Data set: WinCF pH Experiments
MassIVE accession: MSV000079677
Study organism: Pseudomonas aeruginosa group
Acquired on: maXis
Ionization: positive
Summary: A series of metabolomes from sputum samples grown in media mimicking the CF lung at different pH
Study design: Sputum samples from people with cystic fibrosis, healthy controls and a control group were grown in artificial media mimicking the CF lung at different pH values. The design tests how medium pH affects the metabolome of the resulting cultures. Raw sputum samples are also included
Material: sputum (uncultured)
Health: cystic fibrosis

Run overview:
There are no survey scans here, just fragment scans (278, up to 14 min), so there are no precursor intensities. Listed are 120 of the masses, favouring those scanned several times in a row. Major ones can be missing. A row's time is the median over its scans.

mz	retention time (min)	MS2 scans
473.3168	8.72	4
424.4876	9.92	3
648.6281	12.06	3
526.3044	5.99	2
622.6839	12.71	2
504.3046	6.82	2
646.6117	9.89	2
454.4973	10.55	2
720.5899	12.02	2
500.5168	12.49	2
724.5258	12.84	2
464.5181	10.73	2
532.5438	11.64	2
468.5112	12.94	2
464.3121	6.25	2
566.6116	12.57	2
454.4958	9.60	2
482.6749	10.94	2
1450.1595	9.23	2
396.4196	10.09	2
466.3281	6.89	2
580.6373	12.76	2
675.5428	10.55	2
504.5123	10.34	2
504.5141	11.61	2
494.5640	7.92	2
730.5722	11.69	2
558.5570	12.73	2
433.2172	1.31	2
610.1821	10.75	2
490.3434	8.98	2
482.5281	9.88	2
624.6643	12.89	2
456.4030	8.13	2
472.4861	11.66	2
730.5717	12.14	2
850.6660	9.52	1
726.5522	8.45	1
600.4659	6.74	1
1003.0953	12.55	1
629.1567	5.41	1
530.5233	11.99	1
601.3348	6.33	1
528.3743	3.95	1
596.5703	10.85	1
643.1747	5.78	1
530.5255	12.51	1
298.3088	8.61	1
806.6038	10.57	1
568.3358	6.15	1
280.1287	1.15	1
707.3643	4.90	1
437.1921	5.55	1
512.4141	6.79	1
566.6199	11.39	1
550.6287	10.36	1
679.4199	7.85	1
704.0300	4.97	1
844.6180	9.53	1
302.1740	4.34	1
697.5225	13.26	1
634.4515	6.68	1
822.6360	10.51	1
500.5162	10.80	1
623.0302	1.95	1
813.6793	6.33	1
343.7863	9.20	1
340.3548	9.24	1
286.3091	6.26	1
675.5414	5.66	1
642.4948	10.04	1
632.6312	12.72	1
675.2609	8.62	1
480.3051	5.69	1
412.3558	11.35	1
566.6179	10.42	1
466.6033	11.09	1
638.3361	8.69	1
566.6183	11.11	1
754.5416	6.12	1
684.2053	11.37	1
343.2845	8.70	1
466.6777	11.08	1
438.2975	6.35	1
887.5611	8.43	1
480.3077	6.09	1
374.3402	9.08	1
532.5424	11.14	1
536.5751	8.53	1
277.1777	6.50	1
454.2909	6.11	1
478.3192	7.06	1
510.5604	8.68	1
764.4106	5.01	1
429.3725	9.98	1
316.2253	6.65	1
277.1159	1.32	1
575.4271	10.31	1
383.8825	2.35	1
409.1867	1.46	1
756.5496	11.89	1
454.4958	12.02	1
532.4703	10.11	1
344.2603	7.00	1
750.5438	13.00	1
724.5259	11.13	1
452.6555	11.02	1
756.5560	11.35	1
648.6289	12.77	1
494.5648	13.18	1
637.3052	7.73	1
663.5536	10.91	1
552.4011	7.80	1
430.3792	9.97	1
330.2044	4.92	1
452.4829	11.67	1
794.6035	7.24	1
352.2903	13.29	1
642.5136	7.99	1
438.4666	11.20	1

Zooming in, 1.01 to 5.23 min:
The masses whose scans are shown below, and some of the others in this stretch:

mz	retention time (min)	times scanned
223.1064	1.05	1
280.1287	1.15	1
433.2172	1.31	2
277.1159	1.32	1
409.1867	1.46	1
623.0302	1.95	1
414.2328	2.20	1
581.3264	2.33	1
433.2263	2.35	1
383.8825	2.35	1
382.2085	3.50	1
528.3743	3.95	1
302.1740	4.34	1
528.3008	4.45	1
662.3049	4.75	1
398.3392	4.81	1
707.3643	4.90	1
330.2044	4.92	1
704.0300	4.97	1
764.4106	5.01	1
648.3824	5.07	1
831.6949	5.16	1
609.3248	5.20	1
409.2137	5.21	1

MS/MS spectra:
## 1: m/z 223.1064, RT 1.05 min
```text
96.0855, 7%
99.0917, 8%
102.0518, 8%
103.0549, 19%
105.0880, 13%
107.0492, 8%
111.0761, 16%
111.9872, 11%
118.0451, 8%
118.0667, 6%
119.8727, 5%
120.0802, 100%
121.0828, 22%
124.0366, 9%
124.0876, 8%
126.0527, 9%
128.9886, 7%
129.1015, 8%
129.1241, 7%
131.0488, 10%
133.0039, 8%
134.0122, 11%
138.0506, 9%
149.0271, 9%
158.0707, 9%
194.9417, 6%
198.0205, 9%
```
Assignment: C11H15N2O3+; most likely C11H14N2O3 as [M+H]+. No structure assigned. A better scan would help confirm this.
Peak formulas, by exact mass:
- 131.0488 C9H7O+
- 120.0802 C8H10N+
- 107.0492 C7H7O+
- 103.0549 C8H7+
- 99.0917 C5H11N2+

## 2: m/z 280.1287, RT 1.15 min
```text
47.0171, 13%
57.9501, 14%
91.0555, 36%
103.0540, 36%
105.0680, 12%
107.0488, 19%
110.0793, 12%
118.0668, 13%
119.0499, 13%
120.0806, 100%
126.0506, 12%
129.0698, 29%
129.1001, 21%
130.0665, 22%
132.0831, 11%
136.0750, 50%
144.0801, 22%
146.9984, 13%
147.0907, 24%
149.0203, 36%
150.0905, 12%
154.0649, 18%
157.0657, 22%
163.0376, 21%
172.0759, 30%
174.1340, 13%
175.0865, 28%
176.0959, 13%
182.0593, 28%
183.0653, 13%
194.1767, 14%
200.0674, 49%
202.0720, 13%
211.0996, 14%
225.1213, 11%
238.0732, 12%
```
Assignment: Best ion formula, uncertain: C13H18N3O4+.
Peak formulas, by exact mass:
- 200.0674 C7H10N3O4+
- 182.0593 C12H8NO+
- 175.0865 C10H11N2O+
- 172.0759 C11H10NO+
- 163.0376 C7H5N3O2+•
- 157.0657 C11H9O+
- 154.0649 C11H8N+
- 150.0905 C9H12NO+
- 147.0907 C9H11N2+
- 144.0801 C10H10N+
- 136.0750 C8H10NO+
- 129.0698 C10H9+
- 120.0806 C8H10N+
- 119.0499 C8H7O+
- 107.0488 C7H7O+
- 103.0540 C8H7+
Ranked candidates for C13H17N3O4 [M+H]+:
- 20% NC(=O)C(Cc1ccccc1)NC(=O)C(N)CC(=O)O
- 80% none of these

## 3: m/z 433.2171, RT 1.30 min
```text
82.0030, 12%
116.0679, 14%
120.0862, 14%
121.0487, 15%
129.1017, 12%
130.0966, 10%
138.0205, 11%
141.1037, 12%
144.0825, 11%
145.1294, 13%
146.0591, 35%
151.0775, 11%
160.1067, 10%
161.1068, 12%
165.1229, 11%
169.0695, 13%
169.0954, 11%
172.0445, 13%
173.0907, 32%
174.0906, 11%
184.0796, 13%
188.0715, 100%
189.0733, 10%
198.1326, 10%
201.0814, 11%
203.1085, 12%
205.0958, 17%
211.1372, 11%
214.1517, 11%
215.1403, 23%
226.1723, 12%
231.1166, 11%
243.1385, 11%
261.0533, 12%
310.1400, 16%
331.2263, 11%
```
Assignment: Low-mass fragments fit 165.1229 C6H17N2O3+, 161.1068 C10H13N2+, 130.0966 C5H12N3O+.

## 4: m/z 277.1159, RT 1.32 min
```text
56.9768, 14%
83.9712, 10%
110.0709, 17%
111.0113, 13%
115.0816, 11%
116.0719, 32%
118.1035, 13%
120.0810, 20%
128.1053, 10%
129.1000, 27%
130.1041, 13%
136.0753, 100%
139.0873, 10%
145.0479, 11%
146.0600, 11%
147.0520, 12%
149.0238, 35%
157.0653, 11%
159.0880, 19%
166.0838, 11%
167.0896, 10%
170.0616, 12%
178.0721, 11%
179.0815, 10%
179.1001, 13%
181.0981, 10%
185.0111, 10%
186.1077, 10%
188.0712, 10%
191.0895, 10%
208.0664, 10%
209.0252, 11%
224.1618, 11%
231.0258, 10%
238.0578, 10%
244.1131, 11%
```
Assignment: Best ion formula, uncertain: C12H18N2NaO4+.
Peak formulas, by exact mass:
- 188.0712 C11H10NO2+
- 181.0981 C9H13N2O2+
- 179.0815 C9H11N2O2+
- 166.0838 C7H13NNaO2+
- 157.0653 C11H9O+
- 149.0238 C8H5O3+
- 147.0520 C6H8N2NaO+
- 146.0600 C9H8NO+
- 145.0479 C4H10NaO4+
- 139.0873 C7H11N2O+
- 136.0753 C8H10NO+
- 120.0810 C8H10N+

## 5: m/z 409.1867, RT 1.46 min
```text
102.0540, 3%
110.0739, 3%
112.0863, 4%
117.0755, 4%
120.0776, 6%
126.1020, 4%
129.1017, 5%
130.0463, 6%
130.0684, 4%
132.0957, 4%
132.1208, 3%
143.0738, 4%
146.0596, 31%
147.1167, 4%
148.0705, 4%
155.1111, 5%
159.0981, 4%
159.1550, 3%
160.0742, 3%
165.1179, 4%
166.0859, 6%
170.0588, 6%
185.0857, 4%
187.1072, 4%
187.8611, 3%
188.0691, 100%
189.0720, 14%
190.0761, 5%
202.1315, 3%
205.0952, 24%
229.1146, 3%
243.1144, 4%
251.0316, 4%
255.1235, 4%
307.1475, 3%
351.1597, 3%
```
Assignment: The ion is C22H25N4O4+.
Peak formulas, by exact mass:
- 166.0859 C9H12NO2+
- 146.0596 C9H8NO+
- 129.1017 C6H13N2O+
- 126.1020 C6H12N3+

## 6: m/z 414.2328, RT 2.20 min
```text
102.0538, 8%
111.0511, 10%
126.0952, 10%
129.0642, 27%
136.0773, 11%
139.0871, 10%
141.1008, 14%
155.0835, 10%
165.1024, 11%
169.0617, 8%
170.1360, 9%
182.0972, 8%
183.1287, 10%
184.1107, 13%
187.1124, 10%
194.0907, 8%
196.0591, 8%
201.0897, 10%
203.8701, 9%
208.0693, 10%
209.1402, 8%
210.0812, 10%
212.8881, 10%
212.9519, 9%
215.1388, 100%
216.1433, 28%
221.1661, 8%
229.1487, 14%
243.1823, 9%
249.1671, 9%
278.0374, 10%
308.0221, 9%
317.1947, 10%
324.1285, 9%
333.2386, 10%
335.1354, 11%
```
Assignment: Low-mass fragments fit 139.0871 C7H11N2O+, 102.0538 C4H8NO2+.

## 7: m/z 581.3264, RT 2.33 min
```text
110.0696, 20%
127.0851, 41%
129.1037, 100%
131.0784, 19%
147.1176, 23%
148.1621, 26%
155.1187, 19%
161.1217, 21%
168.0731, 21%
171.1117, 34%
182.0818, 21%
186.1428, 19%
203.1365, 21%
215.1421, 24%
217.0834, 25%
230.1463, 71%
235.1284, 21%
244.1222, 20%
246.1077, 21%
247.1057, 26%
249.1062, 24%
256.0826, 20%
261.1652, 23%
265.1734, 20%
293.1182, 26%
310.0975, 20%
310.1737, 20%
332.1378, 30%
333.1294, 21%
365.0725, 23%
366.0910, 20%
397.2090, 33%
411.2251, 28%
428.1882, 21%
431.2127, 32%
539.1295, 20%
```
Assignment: Low-mass fragments fit 155.1187 C8H15N2O+, 147.1176 C11H15+.

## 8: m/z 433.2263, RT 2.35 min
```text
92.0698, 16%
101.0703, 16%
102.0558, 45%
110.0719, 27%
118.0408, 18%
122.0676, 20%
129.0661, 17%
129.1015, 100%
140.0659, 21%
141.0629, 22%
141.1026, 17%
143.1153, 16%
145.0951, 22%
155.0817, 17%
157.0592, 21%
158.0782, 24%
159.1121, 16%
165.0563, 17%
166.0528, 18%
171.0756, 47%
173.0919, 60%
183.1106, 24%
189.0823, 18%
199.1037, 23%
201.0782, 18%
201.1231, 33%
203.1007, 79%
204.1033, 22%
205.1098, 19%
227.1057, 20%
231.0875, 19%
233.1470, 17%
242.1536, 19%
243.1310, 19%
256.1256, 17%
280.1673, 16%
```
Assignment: Low-mass fragments fit 171.0756 C7H11N2O3+, 141.1026 C7H13N2O+, 102.0558 C4H8NO2+, 101.0703 C4H9N2O+, 92.0698 C3H10NO2+.

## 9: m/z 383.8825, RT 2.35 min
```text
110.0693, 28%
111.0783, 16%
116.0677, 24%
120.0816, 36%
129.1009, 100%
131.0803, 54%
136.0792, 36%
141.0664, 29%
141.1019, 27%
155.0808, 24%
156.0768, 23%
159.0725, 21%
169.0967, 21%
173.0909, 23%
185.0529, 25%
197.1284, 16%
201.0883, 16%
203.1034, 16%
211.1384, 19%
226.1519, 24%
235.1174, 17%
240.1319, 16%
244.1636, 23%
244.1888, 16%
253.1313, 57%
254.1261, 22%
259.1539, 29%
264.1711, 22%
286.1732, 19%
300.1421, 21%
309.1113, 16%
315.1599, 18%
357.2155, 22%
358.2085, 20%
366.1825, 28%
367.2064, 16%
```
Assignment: Low-mass fragments fit 131.0803 C5H11N2O2+, 120.0816 C8H10N+. Commonly read as 120.0816 (phenylalanine immonium), though other structures fit.

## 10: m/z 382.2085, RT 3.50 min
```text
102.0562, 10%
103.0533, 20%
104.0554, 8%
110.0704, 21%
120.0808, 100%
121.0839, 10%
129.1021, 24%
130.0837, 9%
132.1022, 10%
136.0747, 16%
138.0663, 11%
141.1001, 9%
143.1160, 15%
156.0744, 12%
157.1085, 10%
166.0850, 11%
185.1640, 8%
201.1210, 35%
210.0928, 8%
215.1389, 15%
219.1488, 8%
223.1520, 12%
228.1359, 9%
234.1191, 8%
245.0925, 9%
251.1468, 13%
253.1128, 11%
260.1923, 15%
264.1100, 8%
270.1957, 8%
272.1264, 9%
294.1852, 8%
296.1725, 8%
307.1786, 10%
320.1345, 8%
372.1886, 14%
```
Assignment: Low-mass fragments fit 132.1022 C6H14NO2+, 120.0808 C8H10N+. Commonly read as 120.0808 (phenylalanine immonium), though other structures fit.

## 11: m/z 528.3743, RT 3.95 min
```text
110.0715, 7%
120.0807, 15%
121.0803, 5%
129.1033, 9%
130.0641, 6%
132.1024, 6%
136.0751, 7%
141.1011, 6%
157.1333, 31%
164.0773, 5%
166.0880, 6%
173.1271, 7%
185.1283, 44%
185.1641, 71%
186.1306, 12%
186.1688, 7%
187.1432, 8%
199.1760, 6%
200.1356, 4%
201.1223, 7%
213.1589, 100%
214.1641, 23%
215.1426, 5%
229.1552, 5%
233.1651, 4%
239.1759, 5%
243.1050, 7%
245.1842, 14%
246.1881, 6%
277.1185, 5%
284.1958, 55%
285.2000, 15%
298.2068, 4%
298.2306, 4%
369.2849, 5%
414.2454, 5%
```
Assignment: C26H50N5O6+; most likely C26H49N5O6 as [M+H]+. No structure assigned.
Peak formulas, by exact mass:
- 369.2849 C19H37N4O3+
- 298.2068 C10H28N5O5+
- 284.1958 C14H26N3O3+
- 277.1185 C14H17N2O4+
- 239.1759 C13H23N2O2+
- 233.1651 C14H21N2O+
- 229.1552 C11H21N2O3+
- 215.1426 C15H19O+
- 213.1589 C11H21N2O2+
- 201.1223 C9H17N2O3+
- 187.1432 C9H19N2O2+
- 185.1641 C10H21N2O+
- 185.1283 C9H17N2O2+
- 157.1333 C8H17N2O+
- 141.1011 C7H13N2O+
- 136.0751 C8H10NO+
- 132.1024 C6H14NO2+
- 130.0641 C9H8N+
- 120.0807 C8H10N+
- 110.0715 C5H8N3+

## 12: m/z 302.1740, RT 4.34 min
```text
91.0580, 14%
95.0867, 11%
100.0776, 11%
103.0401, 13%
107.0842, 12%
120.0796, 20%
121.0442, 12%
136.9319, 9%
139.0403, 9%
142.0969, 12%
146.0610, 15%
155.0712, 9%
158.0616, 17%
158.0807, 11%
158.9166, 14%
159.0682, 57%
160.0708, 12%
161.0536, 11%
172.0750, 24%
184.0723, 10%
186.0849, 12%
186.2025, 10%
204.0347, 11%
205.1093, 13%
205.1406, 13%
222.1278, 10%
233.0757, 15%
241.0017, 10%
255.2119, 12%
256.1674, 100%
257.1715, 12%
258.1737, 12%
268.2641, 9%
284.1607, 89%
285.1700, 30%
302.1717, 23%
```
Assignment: Neutral losses: CH2O2 to 256.1674. Low-mass fragments fit 142.0969 C6H12N3O+.

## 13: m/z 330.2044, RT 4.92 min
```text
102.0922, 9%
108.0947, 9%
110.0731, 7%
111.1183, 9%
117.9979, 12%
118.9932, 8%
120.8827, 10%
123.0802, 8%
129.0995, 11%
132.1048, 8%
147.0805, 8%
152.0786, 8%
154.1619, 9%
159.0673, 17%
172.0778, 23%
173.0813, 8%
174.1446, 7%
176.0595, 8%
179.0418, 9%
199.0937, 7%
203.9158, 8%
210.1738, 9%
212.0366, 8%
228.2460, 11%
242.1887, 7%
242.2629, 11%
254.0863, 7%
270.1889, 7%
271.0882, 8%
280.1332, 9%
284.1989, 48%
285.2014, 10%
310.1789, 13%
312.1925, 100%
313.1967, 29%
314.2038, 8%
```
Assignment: Neutral losses: H2O to 312.1925, CH2O2 to 284.1989. Low-mass fragments fit 102.0922 C5H12NO+.

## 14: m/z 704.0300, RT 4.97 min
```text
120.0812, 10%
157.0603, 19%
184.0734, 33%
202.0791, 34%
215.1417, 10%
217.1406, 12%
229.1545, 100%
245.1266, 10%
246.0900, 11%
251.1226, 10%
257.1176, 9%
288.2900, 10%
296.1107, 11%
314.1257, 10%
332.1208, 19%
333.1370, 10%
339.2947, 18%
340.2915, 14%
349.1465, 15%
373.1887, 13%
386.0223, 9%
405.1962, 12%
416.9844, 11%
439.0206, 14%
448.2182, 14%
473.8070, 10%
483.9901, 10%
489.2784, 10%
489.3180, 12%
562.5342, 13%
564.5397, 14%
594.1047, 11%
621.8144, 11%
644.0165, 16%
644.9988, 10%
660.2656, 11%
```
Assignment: Low-mass fragments fit 157.0603 C6H9N2O3+, 120.0812 C8H10N+.

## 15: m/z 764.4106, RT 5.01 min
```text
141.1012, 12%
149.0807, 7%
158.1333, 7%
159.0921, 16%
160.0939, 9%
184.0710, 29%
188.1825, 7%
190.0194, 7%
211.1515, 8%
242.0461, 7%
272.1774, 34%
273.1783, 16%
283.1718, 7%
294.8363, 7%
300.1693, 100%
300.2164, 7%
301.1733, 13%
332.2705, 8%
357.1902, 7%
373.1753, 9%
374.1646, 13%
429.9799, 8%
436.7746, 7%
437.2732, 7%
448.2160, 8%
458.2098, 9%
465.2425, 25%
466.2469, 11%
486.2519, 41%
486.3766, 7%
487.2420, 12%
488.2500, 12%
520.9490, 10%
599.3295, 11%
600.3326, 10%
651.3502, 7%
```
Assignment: Best ion formula, uncertain: C43H54N7O6+.
Peak formulas, by exact mass:
- 651.3502 C39H47N4O5+
- 488.2500 C24H34N5O6+
- 448.2160 C21H30N5O6+
- 437.2732 C22H37N4O5+
- 374.1646 C26H20N3+
- 300.1693 C17H22N3O2+
- 283.1718 C8H23N6O5+
- 272.1774 C18H24O2+•
- 159.0921 C10H11N2+
- 149.0807 C6H13O4+
- 141.1012 C7H13N2O+
Ranked candidates for C43H53N7O6 [M+H]+:
- 10% CCC(C)C(NC(=O)C(N)Cc1c[nH]c2ccccc12)C(=O)NC(Cc1c[nH]c2ccccc12)C(=O)NC(CC(C)C)C(=O)NC(Cc1ccccc1)C(=O)O (in silico)
- 90% none of these

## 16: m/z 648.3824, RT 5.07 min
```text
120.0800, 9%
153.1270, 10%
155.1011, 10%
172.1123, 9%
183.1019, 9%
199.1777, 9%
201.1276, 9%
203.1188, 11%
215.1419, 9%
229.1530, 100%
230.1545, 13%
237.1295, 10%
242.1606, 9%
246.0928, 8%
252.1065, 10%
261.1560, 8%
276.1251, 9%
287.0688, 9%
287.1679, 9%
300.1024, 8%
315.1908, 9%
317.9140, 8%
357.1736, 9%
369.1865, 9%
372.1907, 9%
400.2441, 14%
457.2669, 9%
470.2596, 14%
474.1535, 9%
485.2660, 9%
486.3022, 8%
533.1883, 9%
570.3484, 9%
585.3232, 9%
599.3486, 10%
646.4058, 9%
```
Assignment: Low-mass fragments fit 172.1123 C12H14N+, 120.0800 C8H10N+.

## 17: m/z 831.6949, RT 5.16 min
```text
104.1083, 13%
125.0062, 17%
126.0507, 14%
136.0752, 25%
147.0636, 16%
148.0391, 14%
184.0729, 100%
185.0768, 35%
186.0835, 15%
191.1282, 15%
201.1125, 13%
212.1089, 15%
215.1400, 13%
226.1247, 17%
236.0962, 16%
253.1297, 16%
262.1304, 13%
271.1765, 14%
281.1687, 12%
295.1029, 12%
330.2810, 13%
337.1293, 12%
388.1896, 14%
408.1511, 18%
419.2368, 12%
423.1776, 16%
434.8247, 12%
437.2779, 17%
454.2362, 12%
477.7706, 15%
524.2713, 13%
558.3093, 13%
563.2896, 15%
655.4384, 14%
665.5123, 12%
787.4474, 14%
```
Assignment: A weak lead: SM 42:0;O4, C47H97N2O8P, [M+H-H2O]+.

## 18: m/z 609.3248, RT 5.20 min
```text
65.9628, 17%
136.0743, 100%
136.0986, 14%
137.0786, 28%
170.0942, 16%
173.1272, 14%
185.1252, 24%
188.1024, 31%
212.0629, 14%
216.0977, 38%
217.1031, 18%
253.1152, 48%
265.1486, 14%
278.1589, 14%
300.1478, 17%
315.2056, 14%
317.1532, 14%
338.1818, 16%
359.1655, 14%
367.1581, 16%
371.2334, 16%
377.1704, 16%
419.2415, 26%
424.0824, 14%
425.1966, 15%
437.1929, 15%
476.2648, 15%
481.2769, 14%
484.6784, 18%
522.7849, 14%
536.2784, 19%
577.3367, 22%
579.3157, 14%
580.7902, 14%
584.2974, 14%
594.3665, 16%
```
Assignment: Neutral losses: CH2O to 579.3157.

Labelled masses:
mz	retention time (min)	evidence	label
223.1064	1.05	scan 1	probably C11H14N2O3 [M+H]+
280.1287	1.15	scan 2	tentatively C13H18N3O4+
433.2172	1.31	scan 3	not assigned
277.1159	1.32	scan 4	tentatively C12H18N2NaO4+
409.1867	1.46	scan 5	C22H25N4O4+
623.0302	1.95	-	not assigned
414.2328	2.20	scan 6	not assigned
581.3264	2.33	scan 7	not assigned
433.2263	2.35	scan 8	not assigned
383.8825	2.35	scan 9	not assigned
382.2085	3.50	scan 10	not assigned
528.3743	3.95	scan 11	probably C26H49N5O6 [M+H]+
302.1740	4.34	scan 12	not assigned
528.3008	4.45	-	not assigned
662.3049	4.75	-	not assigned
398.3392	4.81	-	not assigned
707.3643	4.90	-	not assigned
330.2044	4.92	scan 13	not assigned
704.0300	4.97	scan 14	not assigned
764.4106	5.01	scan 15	tentatively C43H54N7O6+
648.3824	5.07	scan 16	not assigned
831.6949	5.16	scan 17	tentatively SM 42:0;O4, C47H97N2O8P [M+H-H2O]+
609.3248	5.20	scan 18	not assigned
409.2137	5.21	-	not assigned